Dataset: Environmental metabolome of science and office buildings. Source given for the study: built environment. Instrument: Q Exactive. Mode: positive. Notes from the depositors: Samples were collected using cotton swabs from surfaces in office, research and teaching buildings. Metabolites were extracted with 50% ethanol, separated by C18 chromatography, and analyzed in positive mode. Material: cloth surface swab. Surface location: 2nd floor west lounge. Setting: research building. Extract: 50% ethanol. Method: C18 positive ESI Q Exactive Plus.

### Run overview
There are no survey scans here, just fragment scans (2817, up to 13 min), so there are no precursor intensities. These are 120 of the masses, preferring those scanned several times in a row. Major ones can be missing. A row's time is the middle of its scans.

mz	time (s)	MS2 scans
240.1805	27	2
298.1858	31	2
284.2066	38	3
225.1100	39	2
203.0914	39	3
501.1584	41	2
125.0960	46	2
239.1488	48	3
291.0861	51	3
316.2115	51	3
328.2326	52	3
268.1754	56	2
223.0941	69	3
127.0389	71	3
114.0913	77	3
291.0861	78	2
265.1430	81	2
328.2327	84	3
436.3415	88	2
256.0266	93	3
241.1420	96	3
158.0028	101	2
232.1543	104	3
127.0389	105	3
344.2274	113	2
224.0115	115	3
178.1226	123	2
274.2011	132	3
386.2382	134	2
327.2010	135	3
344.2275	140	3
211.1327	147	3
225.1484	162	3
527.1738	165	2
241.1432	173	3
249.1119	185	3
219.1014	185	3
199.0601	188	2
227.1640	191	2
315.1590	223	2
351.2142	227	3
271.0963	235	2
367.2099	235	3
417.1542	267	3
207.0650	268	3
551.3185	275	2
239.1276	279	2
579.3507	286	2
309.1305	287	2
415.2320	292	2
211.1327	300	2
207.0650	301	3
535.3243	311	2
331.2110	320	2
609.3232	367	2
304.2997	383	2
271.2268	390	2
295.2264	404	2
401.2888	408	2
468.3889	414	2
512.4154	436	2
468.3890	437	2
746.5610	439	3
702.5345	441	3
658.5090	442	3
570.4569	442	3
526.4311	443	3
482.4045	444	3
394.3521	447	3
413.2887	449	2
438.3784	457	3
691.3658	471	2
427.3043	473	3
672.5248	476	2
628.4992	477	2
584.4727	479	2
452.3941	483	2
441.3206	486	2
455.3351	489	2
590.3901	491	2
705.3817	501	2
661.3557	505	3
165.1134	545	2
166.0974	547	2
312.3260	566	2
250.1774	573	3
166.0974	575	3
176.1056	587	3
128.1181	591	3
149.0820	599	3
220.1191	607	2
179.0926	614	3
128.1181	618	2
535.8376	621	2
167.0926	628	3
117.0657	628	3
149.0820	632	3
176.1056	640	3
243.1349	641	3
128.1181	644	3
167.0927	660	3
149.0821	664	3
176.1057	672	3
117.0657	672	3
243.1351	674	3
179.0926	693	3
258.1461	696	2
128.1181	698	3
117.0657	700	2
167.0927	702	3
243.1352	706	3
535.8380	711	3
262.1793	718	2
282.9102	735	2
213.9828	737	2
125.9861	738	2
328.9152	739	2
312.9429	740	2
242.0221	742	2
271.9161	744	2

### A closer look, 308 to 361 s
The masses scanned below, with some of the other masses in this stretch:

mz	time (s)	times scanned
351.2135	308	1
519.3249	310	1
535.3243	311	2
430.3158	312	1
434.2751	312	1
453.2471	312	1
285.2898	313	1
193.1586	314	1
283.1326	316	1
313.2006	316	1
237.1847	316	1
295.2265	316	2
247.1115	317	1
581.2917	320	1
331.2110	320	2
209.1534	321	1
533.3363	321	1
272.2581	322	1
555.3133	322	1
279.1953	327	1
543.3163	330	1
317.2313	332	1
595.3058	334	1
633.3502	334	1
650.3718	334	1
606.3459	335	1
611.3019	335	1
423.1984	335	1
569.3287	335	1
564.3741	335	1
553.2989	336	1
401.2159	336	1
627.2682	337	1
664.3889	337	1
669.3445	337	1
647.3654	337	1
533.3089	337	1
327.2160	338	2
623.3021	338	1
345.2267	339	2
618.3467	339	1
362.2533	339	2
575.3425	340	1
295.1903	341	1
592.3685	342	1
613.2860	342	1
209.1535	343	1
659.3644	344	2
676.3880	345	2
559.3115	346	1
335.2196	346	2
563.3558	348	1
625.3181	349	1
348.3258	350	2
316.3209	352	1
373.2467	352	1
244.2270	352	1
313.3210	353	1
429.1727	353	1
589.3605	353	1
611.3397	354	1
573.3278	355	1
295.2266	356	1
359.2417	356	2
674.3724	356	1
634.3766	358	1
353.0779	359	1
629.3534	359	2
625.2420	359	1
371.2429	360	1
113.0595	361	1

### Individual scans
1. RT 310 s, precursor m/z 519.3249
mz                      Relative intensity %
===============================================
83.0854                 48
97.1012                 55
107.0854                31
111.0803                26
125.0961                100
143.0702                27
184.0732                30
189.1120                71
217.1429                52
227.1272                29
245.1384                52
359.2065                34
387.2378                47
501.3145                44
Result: Losses from the precursor: H2O to 501.3145. By mass alone: 143.0702 C7H11O3+, 125.0961 C8H13O+, 107.0854 C8H11+, 97.1012 C7H13+, 83.0854 C6H11+. No formula scored well. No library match.

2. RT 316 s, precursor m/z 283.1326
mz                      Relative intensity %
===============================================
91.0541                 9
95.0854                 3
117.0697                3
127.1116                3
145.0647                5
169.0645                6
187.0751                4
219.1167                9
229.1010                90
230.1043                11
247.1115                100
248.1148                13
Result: Losses from the precursor: 2 H2O to 247.1115, 3 H2O to 229.1010. Formula candidates: C18H19O3+ 0.76. Under C18H19O3+: assigned product ions: 247.1115 C18H15O+, 229.1010 C18H13+, 219.1167 C17H15+, 91.0541 C7H7+. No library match.

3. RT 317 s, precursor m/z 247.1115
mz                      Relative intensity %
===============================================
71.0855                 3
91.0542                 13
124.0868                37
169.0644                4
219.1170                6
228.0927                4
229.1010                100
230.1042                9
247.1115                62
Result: Losses from the precursor: H2O to 229.1010. C18H15O+; most likely C18H14O as [M+H]+. No structure assigned. Estimated probability 0.84.

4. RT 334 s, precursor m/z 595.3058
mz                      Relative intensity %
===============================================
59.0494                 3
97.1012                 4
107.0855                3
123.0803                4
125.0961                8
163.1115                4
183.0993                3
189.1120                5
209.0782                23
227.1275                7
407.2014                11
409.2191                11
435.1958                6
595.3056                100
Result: By mass alone: 163.1115 C11H15O+, 125.0961 C8H13O+, 123.0803 C8H11O+, 107.0855 C8H11+, 97.1012 C7H13+. No formula scored well. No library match.

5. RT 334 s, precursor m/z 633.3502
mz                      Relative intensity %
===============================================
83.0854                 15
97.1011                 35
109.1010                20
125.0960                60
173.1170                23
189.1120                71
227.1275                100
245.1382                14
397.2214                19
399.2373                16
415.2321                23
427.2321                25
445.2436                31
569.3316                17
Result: Ion formula probably C31H53O13+. Another ion of the same compound would help confirm this. Estimated probability 0.70.

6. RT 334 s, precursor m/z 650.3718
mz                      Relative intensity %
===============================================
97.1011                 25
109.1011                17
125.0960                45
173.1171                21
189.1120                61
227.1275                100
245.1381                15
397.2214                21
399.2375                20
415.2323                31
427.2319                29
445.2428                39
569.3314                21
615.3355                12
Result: Losses from the precursor: H2O + NH3 to 615.3355. Ion formula probably C31H56NO13+.

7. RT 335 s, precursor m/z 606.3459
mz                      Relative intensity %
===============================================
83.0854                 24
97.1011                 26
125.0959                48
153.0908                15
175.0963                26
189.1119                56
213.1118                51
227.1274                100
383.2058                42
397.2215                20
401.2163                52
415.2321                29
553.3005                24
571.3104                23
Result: Ion formula probably C29H52NO12+.

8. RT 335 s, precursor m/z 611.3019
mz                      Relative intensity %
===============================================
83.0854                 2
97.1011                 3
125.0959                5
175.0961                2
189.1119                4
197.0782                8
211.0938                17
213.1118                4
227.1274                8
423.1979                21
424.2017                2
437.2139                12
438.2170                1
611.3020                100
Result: Ion formula probably C29H48NaO12+.

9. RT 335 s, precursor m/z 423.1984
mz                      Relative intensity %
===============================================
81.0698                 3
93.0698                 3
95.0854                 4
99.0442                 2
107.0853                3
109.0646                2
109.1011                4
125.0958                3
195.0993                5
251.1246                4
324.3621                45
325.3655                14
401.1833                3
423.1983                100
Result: Ion formula probably C20H32NaO8+. This scan alone may not settle the call.

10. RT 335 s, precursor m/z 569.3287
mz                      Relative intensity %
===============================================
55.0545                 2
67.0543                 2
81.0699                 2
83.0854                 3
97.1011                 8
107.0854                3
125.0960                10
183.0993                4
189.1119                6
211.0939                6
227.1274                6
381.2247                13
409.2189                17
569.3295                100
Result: Ion formula probably C28H50NaO10+.

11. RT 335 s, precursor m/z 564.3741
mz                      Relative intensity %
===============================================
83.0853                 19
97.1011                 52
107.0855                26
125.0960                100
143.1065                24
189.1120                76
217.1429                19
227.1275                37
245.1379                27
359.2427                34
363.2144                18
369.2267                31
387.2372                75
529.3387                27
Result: Ion formula probably C28H54NO10+.

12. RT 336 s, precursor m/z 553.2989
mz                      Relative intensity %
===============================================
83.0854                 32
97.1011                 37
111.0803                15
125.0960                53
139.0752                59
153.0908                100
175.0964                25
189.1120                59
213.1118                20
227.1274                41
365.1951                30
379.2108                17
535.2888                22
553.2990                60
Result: Losses from the precursor: H2O to 535.2888. Ion formula probably C29H45O10+. Another ion of the same compound would help confirm this. Estimated probability 0.55.

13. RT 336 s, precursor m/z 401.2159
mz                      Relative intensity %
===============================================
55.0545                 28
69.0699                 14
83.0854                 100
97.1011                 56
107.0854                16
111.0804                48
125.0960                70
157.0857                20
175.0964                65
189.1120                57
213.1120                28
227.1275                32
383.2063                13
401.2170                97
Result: Losses from the precursor: H2O to 383.2063. Ion formula probably C20H33O8+. Estimated probability 0.70.

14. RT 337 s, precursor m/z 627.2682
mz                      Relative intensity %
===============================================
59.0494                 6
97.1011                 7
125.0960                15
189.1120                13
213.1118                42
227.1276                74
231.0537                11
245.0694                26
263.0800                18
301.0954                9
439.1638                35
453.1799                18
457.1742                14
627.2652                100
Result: By mass alone: 125.0960 C8H13O+, 97.1011 C7H13+, 59.0494 C3H7O+. No formula scored well. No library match.

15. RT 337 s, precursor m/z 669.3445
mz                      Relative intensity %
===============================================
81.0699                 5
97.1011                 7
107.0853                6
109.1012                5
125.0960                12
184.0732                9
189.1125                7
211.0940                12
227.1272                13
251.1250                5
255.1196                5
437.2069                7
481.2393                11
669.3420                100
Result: By mass alone: 125.0960 C8H13O+, 109.1012 C8H13+, 107.0853 C8H11+, 97.1011 C7H13+, 81.0699 C6H9+. No formula scored well. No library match.

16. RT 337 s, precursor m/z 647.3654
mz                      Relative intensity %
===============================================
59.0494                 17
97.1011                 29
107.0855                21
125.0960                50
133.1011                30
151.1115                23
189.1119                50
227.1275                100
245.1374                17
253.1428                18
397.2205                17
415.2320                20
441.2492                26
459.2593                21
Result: Ion formula probably C32H55O13+. Estimated probability 0.59.

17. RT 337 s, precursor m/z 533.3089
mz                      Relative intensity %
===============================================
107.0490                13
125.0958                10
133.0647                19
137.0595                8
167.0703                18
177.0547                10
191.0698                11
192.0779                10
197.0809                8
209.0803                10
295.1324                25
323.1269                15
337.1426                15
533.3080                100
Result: Ion formula probably C28H46NaO8+. This scan alone may not settle the call. Estimated probability 0.71.

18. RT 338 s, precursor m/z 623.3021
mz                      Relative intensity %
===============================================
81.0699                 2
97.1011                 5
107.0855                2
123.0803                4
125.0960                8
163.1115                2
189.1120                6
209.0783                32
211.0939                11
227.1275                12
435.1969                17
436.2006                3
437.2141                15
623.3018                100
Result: Fragments: 437.2141 C21H34NaO8+, 227.1275 C12H19O4+, 211.0939 C9H16NaO4+, 209.0783 C9H14NaO4+, 189.1120 C9H17O4+, 125.0960 C8H13O+. Ion formula probably C30H48NaO12+. Estimated probability 0.58.

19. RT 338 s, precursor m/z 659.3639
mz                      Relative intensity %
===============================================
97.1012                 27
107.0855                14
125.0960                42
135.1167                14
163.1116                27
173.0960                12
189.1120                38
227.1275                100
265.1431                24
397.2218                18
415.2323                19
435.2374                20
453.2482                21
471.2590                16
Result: By mass alone: 163.1116 C11H15O+, 135.1167 C10H15+, 125.0960 C8H13O+, 107.0855 C8H11+, 97.1012 C7H13+. Formula candidates: C33H55O13+ 0.82; C34H51N4O9+ 0.09. If right, neutral C33H54O13, [M+H]+. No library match.

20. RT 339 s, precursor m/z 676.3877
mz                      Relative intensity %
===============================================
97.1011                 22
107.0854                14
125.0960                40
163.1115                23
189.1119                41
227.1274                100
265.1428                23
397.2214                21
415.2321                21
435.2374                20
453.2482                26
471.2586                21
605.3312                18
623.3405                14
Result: By mass alone: 163.1115 C11H15O+, 125.0960 C8H13O+, 107.0854 C8H11+, 97.1011 C7H13+. Formula candidates: C33H58NO13+ 0.13. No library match.

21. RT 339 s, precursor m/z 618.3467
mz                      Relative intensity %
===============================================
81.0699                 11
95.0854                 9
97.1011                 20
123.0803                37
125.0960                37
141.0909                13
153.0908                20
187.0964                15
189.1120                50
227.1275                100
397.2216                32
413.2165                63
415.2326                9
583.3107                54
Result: Losses from the precursor: H2O + NH3 to 583.3107. Ion formula probably C30H52NO12+. Another ion of the same compound would help confirm this. Estimated probability 0.64.

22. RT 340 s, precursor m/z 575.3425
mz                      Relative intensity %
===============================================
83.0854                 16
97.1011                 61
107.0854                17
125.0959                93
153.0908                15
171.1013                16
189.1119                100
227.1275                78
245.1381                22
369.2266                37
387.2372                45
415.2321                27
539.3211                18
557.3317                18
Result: Losses from the precursor: H2O to 557.3317, 2 H2O to 539.3211. Ion formula probably C29H51O11+.

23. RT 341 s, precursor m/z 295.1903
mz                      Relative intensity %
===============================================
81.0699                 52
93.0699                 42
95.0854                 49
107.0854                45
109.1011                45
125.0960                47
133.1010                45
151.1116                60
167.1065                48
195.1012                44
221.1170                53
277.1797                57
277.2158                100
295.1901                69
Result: Losses from the precursor: H2O to 277.1797. C17H27O4+; most likely C17H26O4 as [M+H]+. No structure assigned. Estimated probability 0.71.

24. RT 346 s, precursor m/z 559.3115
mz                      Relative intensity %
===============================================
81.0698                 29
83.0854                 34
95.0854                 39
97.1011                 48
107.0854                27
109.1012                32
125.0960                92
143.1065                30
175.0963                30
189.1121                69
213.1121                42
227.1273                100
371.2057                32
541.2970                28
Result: Ion formula probably C28H52BrN2O4+. This scan alone may not settle the call. Estimated probability 0.88.

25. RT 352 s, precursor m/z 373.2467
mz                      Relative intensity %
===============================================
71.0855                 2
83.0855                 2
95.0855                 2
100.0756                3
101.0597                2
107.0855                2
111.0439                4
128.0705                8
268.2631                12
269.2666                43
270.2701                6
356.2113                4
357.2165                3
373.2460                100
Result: By mass alone: 128.0705 C6H10NO2+, 111.0439 C6H7O2+, 100.0756 C5H10NO+, 95.0855 C7H11+. No formula scored well. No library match.

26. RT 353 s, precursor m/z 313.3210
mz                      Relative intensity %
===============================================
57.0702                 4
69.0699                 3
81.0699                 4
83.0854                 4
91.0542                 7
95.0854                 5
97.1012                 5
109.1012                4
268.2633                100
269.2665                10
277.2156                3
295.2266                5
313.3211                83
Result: Losses from the precursor: C2H7N to 268.2633. [M+H]+ of C19H40N2O; probably N-[3-(dimethylamino)propyl]tetradecanamide, CCCCCCCCCCCCCC(=O)NCCCN(C)C or a near isomer. Estimated probability 0.76. Likely class: Fatty Acyls.

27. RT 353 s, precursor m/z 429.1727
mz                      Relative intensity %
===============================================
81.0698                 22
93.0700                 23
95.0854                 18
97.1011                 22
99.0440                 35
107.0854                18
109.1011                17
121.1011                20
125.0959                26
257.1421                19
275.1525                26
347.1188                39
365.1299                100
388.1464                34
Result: By mass alone: 125.0959 C8H13O+, 99.0440 C5H7O2+, 97.1011 C7H13+, 93.0700 C7H9+, 81.0698 C6H9+. No formula scored well. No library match.

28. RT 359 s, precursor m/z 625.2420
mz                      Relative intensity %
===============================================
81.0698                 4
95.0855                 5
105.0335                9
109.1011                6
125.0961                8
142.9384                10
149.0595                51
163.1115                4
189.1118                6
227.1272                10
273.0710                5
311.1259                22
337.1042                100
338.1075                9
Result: By mass alone: 125.0961 C8H13O+, 109.1011 C8H13+. Formula candidates: C23H42N2NaO16+ 0.12. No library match.

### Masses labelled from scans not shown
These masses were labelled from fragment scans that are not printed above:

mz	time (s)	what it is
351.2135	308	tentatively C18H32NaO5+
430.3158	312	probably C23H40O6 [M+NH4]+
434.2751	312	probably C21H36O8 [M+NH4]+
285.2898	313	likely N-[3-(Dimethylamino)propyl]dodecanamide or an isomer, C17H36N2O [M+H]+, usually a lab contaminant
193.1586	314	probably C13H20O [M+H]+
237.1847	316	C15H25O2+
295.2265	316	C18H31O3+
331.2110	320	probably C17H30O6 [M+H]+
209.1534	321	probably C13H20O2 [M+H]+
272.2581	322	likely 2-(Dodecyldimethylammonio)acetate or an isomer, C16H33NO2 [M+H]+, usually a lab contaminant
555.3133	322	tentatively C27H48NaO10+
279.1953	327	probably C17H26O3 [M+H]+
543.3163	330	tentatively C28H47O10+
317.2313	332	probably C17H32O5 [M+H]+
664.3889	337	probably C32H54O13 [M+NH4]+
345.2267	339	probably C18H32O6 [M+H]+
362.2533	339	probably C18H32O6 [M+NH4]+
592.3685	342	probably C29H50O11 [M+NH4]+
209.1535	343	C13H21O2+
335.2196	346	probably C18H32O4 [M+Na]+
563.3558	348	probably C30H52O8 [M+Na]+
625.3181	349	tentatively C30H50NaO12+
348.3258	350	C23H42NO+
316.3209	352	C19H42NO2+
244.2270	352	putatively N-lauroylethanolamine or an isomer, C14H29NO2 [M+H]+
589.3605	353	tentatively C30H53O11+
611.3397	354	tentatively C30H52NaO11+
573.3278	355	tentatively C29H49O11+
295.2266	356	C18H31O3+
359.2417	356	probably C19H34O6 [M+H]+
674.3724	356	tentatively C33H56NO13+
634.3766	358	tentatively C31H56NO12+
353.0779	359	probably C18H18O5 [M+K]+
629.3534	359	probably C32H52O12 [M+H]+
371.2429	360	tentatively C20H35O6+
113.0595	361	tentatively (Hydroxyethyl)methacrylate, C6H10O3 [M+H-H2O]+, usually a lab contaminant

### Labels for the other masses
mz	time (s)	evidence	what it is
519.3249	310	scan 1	unlabelled
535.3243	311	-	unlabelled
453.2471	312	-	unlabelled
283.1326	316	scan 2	unlabelled
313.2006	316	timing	probably [M+H-H2O]+ of the molecule that gives 331.2110 (C17H30O6)
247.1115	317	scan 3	probably C18H14O [M+H]+
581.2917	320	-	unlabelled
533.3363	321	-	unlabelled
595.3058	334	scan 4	unlabelled
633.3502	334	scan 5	tentatively C31H53O13+
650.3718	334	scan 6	tentatively C31H56NO13+
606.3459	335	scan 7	tentatively C29H52NO12+
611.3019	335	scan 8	tentatively C29H48NaO12+
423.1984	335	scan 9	tentatively C20H32NaO8+
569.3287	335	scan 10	tentatively C28H50NaO10+
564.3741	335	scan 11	tentatively C28H54NO10+
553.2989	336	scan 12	tentatively C29H45O10+
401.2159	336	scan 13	tentatively C20H33O8+
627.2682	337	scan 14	unlabelled
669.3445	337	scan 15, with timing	probably [M+Na]+ of the molecule that gives 664.3889 (C32H54O13)
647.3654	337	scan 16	tentatively C32H55O13+
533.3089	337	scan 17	tentatively C28H46NaO8+
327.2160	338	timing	probably [M+H-H2O]+ of the molecule that gives 345.2267 (C18H32O6)
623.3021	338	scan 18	tentatively C30H48NaO12+
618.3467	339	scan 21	tentatively C30H52NO12+
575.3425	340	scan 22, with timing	probably [M+H]+ of the molecule that gives 592.3685 (C29H50O11)
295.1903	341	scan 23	probably C17H26O4 [M+H]+
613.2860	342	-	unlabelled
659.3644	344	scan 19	unlabelled
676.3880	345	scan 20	unlabelled
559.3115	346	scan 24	tentatively C28H52BrN2O4+
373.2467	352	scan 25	unlabelled
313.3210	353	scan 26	likely N-[3-(dimethylamino)propyl]tetradecanamide or an isomer, C19H40N2O [M+H]+, usually a lab contaminant
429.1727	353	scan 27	unlabelled
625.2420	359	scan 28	unlabelled

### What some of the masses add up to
- At 320 s, 2 masses probably come from one molecule, C17H30O6: 331.2110 [M+H]+ and 313.2006 [M+H-H2O]+.
- At 337 s, 2 masses probably come from one molecule, C32H54O13: 664.3889 [M+NH4]+ and 669.3445 [M+Na]+.
- At 339 s, 2 masses probably come from one molecule, C18H32O6: 345.2267 [M+H]+ and 327.2160 [M+H-H2O]+.
- At 342 s, 2 masses probably come from one molecule, C29H50O11: 592.3685 [M+NH4]+ and 575.3425 [M+H]+.